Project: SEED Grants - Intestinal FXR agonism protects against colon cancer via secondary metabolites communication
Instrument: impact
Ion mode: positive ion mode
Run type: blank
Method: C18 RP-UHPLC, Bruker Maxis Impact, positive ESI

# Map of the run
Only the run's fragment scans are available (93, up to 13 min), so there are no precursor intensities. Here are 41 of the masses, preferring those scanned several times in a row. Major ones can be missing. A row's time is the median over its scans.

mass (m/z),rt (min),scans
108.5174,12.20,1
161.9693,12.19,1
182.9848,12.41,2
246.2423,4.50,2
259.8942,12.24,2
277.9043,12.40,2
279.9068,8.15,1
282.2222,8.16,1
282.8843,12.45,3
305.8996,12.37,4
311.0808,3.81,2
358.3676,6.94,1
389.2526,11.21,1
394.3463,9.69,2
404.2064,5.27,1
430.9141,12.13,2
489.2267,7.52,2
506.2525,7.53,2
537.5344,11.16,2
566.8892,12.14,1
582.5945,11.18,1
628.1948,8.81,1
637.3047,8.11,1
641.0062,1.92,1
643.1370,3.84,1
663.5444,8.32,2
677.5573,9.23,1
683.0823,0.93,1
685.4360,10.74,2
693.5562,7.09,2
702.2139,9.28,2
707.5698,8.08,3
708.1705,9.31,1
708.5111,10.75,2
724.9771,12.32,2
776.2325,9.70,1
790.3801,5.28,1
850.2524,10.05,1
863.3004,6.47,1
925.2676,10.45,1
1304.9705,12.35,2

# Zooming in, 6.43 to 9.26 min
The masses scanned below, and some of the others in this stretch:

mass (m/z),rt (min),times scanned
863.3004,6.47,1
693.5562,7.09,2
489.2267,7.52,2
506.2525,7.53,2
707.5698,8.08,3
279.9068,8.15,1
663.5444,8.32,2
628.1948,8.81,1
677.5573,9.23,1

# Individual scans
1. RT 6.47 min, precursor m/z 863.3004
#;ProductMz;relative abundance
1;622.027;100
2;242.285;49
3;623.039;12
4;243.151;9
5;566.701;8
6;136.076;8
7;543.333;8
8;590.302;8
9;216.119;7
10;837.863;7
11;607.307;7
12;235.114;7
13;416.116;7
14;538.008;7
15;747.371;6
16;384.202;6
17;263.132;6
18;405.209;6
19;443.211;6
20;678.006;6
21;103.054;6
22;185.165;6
Fragments with one fitting formula: 136.076 C8H10NO+, 103.054 C8H7+. No formula scored well. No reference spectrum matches.

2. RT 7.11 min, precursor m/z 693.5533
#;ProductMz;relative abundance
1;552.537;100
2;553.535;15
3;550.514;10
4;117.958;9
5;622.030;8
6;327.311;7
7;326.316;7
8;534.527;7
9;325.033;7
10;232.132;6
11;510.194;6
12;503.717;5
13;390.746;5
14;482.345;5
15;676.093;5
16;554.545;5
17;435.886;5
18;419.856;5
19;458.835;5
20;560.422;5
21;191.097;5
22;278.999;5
Tentatively the lipid PE-Cer 35:0;O3 (C37H77N2O7P, [M+H]+).
Peak assignments:
  m/z 552.537 C35H70NO3+
  m/z 232.132 C14H18NO2+

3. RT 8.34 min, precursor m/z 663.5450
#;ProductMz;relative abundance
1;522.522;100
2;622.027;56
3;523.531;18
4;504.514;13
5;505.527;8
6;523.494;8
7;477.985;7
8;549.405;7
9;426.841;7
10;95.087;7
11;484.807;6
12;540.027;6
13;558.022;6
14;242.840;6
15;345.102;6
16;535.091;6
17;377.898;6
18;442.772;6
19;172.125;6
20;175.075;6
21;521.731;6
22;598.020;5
Likely the lipid PE-Cer 34:0;O2 (C36H75N2O6P, [M+H]+). This scan alone may not settle the call.
Peak assignments:
  m/z 522.522 C34H68NO2+
  m/z 504.514 C34H66NO+
  m/z 175.075 C11H11O2+

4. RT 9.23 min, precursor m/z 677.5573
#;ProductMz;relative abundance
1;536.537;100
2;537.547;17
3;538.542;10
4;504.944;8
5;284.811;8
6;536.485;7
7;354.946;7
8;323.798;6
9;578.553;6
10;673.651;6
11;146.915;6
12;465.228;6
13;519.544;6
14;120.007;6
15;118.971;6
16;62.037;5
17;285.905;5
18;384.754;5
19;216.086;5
Likely the lipid PE-Cer 35:0;O2 (C37H77N2O6P, [M+H]+).
Peak assignments:
  m/z 536.537 C35H70NO2+

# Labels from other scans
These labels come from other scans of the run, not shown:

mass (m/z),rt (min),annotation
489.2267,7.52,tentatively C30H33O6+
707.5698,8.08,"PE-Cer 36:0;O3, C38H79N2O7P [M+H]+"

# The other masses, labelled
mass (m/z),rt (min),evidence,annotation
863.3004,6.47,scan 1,unknown
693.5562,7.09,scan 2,"tentatively PE-Cer 35:0;O3, C37H77N2O7P [M+H]+"
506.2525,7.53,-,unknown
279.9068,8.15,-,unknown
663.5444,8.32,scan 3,"likely PE-Cer 34:0;O2, C36H75N2O6P [M+H]+"
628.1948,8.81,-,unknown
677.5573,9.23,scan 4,"likely PE-Cer 35:0;O2, C37H77N2O6P [M+H]+"